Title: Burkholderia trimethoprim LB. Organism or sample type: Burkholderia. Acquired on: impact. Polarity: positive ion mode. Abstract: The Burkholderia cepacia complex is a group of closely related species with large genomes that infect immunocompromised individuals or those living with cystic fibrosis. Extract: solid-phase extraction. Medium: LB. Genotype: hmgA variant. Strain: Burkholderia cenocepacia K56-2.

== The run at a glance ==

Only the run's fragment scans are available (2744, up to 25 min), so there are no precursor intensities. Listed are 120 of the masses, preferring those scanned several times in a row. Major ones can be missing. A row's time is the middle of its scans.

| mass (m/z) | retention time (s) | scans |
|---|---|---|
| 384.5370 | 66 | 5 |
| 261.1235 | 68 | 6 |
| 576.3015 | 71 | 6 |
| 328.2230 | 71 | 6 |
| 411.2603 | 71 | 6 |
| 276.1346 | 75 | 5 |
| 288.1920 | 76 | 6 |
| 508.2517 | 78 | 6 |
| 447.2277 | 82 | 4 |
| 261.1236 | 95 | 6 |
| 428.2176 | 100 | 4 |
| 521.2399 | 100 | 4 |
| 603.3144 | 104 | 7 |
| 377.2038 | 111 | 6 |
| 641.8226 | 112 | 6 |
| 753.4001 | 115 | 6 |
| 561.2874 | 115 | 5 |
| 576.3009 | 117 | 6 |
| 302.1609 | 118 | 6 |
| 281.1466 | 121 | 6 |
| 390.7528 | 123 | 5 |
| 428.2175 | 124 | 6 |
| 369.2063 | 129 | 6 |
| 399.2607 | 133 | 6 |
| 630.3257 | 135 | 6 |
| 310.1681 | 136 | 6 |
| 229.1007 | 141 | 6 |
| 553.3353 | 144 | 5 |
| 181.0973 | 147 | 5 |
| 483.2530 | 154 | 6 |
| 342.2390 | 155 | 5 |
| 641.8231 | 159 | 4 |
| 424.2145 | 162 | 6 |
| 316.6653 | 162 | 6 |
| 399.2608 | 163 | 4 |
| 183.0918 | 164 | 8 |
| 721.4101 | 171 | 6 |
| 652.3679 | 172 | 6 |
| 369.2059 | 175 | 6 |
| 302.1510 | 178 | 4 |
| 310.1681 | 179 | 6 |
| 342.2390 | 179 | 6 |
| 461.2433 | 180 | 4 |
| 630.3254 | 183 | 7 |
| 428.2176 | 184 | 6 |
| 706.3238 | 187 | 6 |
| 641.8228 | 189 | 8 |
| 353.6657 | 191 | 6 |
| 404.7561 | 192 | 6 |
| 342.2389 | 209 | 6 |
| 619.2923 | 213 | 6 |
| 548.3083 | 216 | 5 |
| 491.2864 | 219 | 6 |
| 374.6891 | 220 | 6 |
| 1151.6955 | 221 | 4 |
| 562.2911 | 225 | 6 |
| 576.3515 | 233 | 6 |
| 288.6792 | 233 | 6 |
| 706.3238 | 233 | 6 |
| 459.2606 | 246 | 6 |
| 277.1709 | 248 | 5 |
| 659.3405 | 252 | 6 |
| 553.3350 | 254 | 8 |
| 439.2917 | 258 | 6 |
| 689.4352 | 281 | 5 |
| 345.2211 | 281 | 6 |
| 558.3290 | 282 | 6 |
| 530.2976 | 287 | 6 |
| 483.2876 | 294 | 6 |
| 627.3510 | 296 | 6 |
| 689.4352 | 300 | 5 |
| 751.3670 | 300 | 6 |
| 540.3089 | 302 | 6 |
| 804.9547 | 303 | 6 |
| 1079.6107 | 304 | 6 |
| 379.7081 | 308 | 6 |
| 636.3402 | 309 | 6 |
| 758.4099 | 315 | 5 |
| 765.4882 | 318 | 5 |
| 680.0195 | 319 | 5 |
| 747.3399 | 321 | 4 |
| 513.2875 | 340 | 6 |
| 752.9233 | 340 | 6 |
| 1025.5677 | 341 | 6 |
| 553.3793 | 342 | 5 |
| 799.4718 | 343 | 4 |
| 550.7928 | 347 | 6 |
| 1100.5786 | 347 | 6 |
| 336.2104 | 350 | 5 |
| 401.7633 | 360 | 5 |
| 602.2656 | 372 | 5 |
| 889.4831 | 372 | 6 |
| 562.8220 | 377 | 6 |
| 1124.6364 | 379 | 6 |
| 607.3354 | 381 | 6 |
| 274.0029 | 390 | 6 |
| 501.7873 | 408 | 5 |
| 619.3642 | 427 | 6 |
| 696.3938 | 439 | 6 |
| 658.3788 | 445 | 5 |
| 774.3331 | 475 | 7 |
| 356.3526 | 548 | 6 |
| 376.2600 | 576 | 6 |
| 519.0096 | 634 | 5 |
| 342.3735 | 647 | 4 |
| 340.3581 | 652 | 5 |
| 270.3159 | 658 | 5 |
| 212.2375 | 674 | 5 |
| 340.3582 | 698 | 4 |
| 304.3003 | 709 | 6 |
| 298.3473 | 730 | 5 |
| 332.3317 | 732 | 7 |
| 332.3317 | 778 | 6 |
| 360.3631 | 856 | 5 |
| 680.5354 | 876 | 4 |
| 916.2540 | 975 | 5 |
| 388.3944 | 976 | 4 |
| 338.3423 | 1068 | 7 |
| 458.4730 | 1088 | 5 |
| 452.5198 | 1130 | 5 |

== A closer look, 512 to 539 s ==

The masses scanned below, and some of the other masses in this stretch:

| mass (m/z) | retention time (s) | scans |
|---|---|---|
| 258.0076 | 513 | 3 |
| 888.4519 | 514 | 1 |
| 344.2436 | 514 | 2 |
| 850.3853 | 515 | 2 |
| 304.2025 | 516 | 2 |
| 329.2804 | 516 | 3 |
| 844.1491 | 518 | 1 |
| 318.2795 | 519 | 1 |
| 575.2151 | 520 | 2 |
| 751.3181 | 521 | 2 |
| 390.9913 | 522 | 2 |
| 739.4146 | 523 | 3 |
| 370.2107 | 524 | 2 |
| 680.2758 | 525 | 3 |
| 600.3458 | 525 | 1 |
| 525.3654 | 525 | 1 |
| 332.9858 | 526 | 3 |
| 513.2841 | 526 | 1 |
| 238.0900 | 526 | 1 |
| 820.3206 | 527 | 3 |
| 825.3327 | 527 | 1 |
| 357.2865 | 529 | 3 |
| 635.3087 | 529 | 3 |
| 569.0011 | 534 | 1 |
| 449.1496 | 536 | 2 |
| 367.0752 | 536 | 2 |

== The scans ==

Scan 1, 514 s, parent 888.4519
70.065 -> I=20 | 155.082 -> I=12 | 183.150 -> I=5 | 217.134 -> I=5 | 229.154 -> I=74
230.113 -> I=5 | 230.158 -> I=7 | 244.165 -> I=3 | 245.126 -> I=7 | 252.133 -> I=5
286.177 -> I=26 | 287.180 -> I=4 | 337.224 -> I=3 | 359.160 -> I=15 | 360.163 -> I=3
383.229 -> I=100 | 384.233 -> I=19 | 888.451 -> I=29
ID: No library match. No confident formula. By mass alone: 155.082 C7H11N2O2+, 70.065 C4H8N+. Possible markers: 70.065 (proline immonium).

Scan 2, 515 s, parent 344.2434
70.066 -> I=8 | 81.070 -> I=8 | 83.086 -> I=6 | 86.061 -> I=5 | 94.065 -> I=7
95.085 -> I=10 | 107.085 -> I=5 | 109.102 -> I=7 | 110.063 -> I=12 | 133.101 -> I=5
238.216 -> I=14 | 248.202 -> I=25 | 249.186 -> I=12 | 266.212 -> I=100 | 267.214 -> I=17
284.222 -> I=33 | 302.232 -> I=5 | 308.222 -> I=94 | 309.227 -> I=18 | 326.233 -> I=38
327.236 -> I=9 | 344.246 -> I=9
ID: Ion formula C18H34NO5+; adduct and structure open. Confidence 1.00.
Peak formulas, by exact mass: 70.066 C4H8N+; 81.070 C6H9+; 83.086 C6H11+; 86.061 C4H8NO+; 94.065 C6H8N+; 95.085 C7H11+; 107.085 C8H11+; 109.102 C8H13+; 133.101 C10H13+; 238.216 C15H28NO+; 248.202 C16H26NO+; 266.212 C16H28NO2+ (C2H6O3 lost); 284.222 C16H30NO3+ (C2H4O2 lost); 302.232 C16H32NO4+ (C2H2O lost); 308.222 C18H30NO3+ (2 H2O lost); 326.233 C18H32NO4+ (H2O lost); 344.246 precursor

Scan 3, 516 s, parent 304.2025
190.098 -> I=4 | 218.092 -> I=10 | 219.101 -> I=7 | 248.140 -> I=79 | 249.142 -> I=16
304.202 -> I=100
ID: Ion C17H26N3O2+, likely [M+H]+ of C17H25N3O2; structure open. Confidence 0.89.
Peak formulas, by exact mass: 218.092 C11H12N3O2+ (C6H14 lost); 248.140 C13H18N3O2+ (C4H8 lost); 304.202 precursor

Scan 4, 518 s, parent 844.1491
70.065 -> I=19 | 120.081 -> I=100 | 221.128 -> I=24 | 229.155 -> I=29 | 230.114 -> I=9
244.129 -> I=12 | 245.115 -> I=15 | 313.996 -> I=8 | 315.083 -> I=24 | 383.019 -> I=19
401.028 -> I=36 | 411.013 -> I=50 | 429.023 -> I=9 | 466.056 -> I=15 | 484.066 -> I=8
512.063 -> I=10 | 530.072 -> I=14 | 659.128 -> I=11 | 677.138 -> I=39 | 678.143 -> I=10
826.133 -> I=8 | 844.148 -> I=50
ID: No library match. No confident formula. By mass alone: 70.065 C4H8N+. Possible markers: 70.065 (proline immonium).

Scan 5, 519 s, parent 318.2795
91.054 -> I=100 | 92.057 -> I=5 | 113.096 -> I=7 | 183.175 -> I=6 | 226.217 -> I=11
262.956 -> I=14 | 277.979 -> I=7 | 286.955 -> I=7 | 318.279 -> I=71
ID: Ion C21H36NO+, likely [M]+ of C21H36NO; structure open. Confidence 0.84. Class: Benzene and substituted derivatives.
Peak formulas, by exact mass: 91.054 C7H7+; 113.096 C7H13O+; 183.175 C12H23O+; 226.217 C14H28NO+ (C7H8 lost); 318.279 precursor
Candidates for C21H36NO [M]+, with the chance of each: CCCCCCC(=O)CCCCC[N+](C)(C)Cc1ccccc1 (in silico): 18%; none of these: 82%

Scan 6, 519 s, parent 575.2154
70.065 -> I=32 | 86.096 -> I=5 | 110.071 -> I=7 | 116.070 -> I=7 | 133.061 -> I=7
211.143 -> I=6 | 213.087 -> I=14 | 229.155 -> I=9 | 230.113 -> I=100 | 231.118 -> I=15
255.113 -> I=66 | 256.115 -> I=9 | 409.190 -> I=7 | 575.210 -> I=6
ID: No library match. No confident formula. By mass alone: 116.070 C5H10NO2+, 110.071 C5H8N3+, 86.096 C5H12N+, 70.065 C4H8N+. Possible markers: 70.065 (proline immonium).

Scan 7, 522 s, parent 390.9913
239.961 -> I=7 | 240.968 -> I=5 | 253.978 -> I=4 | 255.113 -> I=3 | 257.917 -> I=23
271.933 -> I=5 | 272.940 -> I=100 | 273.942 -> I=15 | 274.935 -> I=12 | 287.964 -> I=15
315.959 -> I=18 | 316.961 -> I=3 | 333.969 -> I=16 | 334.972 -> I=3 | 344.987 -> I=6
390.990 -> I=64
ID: Likely inorganic or metal-containing ion. Confidence 0.80.

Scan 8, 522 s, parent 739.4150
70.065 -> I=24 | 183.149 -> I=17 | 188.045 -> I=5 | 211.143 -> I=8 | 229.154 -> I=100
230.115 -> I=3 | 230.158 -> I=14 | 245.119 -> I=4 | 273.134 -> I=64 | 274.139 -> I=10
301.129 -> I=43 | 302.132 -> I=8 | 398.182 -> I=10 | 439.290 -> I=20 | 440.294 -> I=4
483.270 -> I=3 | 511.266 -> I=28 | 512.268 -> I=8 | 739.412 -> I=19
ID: Ion C37H55N8O8+, likely [M+H]+ of C37H54N8O8; structure open. Confidence 0.84. Class: Carboxylic acids and derivatives.
Peak formulas, by exact mass: 70.065 C4H8N+; 188.045 C9H6N3O2+; 211.143 C11H19N2O2+; 229.154 C11H21N2O3+; 273.134 C14H17N4O2+; 301.129 C15H17N4O3+; 398.182 C20H24N5O4+; 439.290 C22H39N4O5+; 511.266 C26H35N6O5+; 739.412 precursor

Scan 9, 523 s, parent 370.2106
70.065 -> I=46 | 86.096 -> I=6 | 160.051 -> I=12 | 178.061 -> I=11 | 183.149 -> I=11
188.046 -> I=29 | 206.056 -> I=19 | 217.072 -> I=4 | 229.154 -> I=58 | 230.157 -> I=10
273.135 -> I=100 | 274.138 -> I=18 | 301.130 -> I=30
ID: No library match. No confident formula. By mass alone: 86.096 C5H12N+, 70.065 C4H8N+. Possible markers: 70.065 (proline immonium).

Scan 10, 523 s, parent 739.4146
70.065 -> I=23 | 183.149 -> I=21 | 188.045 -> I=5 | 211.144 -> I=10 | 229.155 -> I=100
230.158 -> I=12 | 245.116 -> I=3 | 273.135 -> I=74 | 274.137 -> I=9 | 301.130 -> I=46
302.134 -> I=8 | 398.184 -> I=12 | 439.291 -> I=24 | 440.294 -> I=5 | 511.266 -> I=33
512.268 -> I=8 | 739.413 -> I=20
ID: Ion C37H55N8O8+, likely [M+H]+ of C37H54N8O8; structure open. Confidence 0.84. Class: Carboxylic acids and derivatives.
Peak formulas, by exact mass: 70.065 C4H8N+; 188.045 C9H6N3O2+; 211.144 C11H19N2O2+; 229.155 C11H21N2O3+; 273.135 C14H17N4O2+; 301.130 C15H17N4O3+; 511.266 C26H35N6O5+; 739.413 precursor

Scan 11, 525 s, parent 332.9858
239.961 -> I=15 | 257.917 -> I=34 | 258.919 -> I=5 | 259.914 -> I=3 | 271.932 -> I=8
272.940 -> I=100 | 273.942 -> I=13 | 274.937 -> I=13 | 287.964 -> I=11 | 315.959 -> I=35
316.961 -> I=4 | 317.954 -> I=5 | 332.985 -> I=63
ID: Likely inorganic or metal-containing ion. Confidence 0.80.

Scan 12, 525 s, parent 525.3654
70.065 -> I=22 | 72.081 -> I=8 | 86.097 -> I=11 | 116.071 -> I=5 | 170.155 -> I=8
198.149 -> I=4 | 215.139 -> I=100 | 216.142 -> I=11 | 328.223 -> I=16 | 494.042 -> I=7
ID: Ion C27H49N4O6+, likely [M+H]+ of C27H48N4O6; structure open. Confidence 0.97.
Peak formulas, by exact mass: 70.065 C4H8N+; 72.081 C4H10N+; 86.097 C5H12N+; 116.071 C5H10NO2+; 170.155 C10H20NO+; 198.149 C11H20NO2+; 215.139 C10H19N2O3+; 328.223 C16H30N3O4+

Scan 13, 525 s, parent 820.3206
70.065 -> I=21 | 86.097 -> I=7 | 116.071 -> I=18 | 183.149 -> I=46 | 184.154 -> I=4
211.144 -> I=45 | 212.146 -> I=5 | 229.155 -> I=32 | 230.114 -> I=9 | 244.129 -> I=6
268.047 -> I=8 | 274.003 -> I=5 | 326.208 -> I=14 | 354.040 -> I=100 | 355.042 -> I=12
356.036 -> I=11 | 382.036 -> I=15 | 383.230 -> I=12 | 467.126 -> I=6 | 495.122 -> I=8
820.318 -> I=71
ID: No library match. No confident formula. By mass alone: 116.071 C5H10NO2+, 86.097 C5H12N+, 70.065 C4H8N+. Possible markers: 70.065 (proline immonium).

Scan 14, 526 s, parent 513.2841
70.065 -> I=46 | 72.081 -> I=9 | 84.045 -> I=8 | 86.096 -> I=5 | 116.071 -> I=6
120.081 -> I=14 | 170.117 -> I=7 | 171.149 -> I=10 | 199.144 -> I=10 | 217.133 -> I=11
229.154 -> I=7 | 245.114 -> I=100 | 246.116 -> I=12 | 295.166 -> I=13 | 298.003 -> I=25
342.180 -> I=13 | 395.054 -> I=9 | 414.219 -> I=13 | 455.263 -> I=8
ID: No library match. No confident formula. By mass alone: 171.149 C9H19N2O+, 170.117 C9H16NO2+, 116.071 C5H10NO2+, 86.096 C5H12N+, 84.045 C4H6NO+, 72.081 C4H10N+, 70.065 C4H8N+. Possible markers: 70.065 (proline immonium).

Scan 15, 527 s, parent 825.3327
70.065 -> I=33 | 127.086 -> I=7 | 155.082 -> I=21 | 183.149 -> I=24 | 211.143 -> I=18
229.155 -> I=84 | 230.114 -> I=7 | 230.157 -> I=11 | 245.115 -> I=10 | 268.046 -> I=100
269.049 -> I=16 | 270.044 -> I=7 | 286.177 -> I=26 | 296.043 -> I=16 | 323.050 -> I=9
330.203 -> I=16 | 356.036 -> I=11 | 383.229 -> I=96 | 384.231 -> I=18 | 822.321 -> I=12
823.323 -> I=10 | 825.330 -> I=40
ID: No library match. No confident formula. By mass alone: 127.086 C6H11N2O+, 70.065 C4H8N+. Possible markers: 70.065 (proline immonium).

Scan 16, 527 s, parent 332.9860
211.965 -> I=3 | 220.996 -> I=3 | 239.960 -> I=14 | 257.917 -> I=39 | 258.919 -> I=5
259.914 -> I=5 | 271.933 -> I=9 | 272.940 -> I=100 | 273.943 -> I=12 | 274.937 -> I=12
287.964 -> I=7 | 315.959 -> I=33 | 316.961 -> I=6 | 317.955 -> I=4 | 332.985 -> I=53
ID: Likely inorganic or metal-containing ion. Confidence 0.80.

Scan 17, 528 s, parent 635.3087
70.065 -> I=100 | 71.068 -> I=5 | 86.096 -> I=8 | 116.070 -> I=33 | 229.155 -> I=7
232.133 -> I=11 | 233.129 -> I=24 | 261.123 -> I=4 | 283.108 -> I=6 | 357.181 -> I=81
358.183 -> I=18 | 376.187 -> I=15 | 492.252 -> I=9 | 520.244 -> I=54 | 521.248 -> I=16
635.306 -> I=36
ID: Ion C34H43N4O8+, likely [M+H]+ of C34H42N4O8; structure open. Confidence 0.75.
Peak formulas, by exact mass: 70.065 C4H8N+; 86.096 C5H12N+; 116.070 C5H10NO2+; 229.155 C11H21N2O3+; 232.133 C14H18NO2+; 233.129 C13H17N2O2+; 261.123 C14H17N2O3+; 283.108 C16H15N2O3+; 357.181 C20H25N2O4+; 376.187 C19H26N3O5+; 492.252 C33H34NO3+; 520.244 C29H34N3O6+; 635.306 precursor

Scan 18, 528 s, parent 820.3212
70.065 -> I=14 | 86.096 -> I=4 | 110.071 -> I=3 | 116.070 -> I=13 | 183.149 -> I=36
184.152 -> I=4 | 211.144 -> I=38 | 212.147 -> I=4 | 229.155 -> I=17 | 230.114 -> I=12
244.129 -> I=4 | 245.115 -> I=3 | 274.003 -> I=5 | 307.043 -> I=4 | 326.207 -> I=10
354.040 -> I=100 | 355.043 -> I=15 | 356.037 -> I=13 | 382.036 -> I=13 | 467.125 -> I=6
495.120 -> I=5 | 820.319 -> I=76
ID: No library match. No confident formula. By mass alone: 116.070 C5H10NO2+, 70.065 C4H8N+.

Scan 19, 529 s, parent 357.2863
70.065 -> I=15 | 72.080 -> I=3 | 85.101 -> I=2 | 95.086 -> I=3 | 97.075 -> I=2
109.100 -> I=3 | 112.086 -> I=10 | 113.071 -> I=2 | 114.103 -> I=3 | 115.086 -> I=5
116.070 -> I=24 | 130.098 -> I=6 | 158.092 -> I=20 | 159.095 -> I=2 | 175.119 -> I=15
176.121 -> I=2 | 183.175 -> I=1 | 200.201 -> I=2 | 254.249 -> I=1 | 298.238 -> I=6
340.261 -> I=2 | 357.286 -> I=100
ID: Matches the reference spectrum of Arg-C12:0. Formula C18H36N4O3, ion [M+H]+, structure C(CCCN=C(N)N)(NC(=O)CCCCCCCCCCC)C(=O)O. The spectrum does not place double bonds or branches. Belongs to Carboxylic acids and derivatives.
Peak formulas, by exact mass: 70.065 C4H8N+; 72.080 C4H10N+; 85.101 C6H13+; 95.086 C7H11+; 97.075 C5H9N2+; 109.100 C8H13+; 112.086 C5H10N3+; 113.071 C5H9N2O+; 114.103 C5H12N3+; 115.086 C5H11N2O+; 116.070 C5H10NO2+; 130.098 C5H12N3O+; 158.092 C6H12N3O2+; 175.119 C6H15N4O2+; 183.175 C12H23O+; 200.201 C12H26NO+; 298.238 C17H32NO3+ (CH5N3 lost); 357.286 precursor

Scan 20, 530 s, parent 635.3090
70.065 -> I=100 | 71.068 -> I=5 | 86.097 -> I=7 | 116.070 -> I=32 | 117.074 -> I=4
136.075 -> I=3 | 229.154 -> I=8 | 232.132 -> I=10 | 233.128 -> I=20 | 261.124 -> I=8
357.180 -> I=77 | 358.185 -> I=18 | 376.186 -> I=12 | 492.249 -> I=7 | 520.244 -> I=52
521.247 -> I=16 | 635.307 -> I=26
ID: Ion C34H43N4O8+, likely [M+H]+ of C34H42N4O8; structure open. Confidence 0.75.
Peak formulas, by exact mass: 70.065 C4H8N+; 86.097 C5H12N+; 116.070 C5H10NO2+; 229.154 C11H21N2O3+; 232.132 C14H18NO2+; 233.128 C13H17N2O2+; 261.124 C14H17N2O3+; 357.180 C20H25N2O4+; 376.186 C19H26N3O5+; 492.249 C28H34N3O5+; 520.244 C29H34N3O6+; 635.307 precursor

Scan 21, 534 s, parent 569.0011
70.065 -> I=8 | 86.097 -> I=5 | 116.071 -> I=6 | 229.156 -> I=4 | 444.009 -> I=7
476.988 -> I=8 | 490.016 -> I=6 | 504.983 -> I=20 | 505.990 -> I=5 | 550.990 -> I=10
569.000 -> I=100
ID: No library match. No confident formula. Mass differences fit H2O to 550.990, CH2O2 + H2O to 504.983. By mass alone: 116.071 C5H10NO2+, 70.065 C4H8N+. Possible markers: 70.065 (proline immonium).

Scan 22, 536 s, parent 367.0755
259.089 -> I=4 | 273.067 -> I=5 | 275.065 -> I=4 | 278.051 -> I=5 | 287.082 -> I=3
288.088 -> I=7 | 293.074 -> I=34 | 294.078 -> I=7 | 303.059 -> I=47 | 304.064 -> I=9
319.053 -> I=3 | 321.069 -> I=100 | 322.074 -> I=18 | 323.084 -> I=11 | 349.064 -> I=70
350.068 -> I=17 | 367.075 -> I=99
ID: Ion C19H15N2O4S+, likely [M+H]+ of C19H14N2O4S; structure open. Confidence 0.86.
Peak formulas, by exact mass: 293.074 C17H13N2OS+ (C2H2O3 lost); 303.059 C18H11N2OS+ (CH2O2 + H2O lost); 321.069 C18H13N2O2S+ (CH2O2 lost); 323.084 C18H15N2O2S+ (CO2 lost); 349.064 C19H13N2O3S+ (H2O lost); 367.075 precursor

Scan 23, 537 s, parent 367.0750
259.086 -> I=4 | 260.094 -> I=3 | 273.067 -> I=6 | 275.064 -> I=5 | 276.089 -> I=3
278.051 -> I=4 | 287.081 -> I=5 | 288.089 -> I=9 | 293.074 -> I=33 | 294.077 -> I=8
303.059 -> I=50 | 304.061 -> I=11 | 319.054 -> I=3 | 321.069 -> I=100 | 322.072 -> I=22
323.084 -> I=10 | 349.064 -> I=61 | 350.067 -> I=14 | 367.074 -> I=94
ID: Ion C19H15N2O4S+, likely [M+H]+ of C19H14N2O4S; structure open. Confidence 0.86.
Peak formulas, by exact mass: 259.086 C17H11N2O+; 273.067 C17H9N2O2+ (C2H6O2S lost); 275.064 C17H11N2S+ (C2H4O4 lost); 287.081 C18H11N2O2+ (CH4O2S lost); 293.074 C17H13N2OS+ (C2H2O3 lost); 303.059 C18H11N2OS+ (CH2O2 + H2O lost); 321.069 C18H13N2O2S+ (CH2O2 lost); 323.084 C18H15N2O2S+ (CO2 lost); 349.064 C19H13N2O3S+ (H2O lost); 367.074 precursor

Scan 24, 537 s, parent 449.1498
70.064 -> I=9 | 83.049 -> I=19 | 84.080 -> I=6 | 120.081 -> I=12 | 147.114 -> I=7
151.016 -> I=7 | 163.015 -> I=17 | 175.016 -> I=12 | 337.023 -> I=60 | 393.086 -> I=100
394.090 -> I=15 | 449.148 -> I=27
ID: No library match. No confident formula. Mass differences fit C4H8 to 393.086. By mass alone: 84.080 C5H10N+, 83.049 C5H7O+.

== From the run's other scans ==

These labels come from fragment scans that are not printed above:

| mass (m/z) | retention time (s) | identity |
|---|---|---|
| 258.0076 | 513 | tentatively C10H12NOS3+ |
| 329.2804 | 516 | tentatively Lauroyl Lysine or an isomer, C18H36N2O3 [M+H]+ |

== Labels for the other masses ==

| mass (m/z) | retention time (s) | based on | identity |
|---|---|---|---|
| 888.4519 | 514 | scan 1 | unassigned |
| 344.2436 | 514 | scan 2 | C18H34NO5+ |
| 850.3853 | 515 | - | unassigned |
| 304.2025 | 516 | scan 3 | probably C17H25N3O2 [M+H]+ |
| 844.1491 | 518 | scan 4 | unassigned |
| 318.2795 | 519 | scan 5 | probably C21H36NO [M]+ |
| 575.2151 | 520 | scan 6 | unassigned |
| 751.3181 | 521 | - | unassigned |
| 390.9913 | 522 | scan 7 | probably an inorganic or metal-containing ion |
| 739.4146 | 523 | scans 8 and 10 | probably C37H54N8O8 [M+H]+ |
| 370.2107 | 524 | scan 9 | unassigned |
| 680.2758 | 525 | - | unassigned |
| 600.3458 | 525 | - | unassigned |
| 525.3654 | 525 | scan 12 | probably C27H48N4O6 [M+H]+ |
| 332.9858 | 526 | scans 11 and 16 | probably an inorganic or metal-containing ion |
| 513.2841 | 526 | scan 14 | unassigned |
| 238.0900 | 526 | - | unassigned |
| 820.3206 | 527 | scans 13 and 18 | unassigned |
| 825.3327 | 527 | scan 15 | unassigned |
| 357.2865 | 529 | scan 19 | putatively Arg-C12:0 or an isomer, C18H36N4O3 [M+H]+ |
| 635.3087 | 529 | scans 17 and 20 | probably C34H42N4O8 [M+H]+ |
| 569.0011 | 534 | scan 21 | unassigned |
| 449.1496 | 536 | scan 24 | unassigned |
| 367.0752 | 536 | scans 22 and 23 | probably C19H14N2O4S [M+H]+ |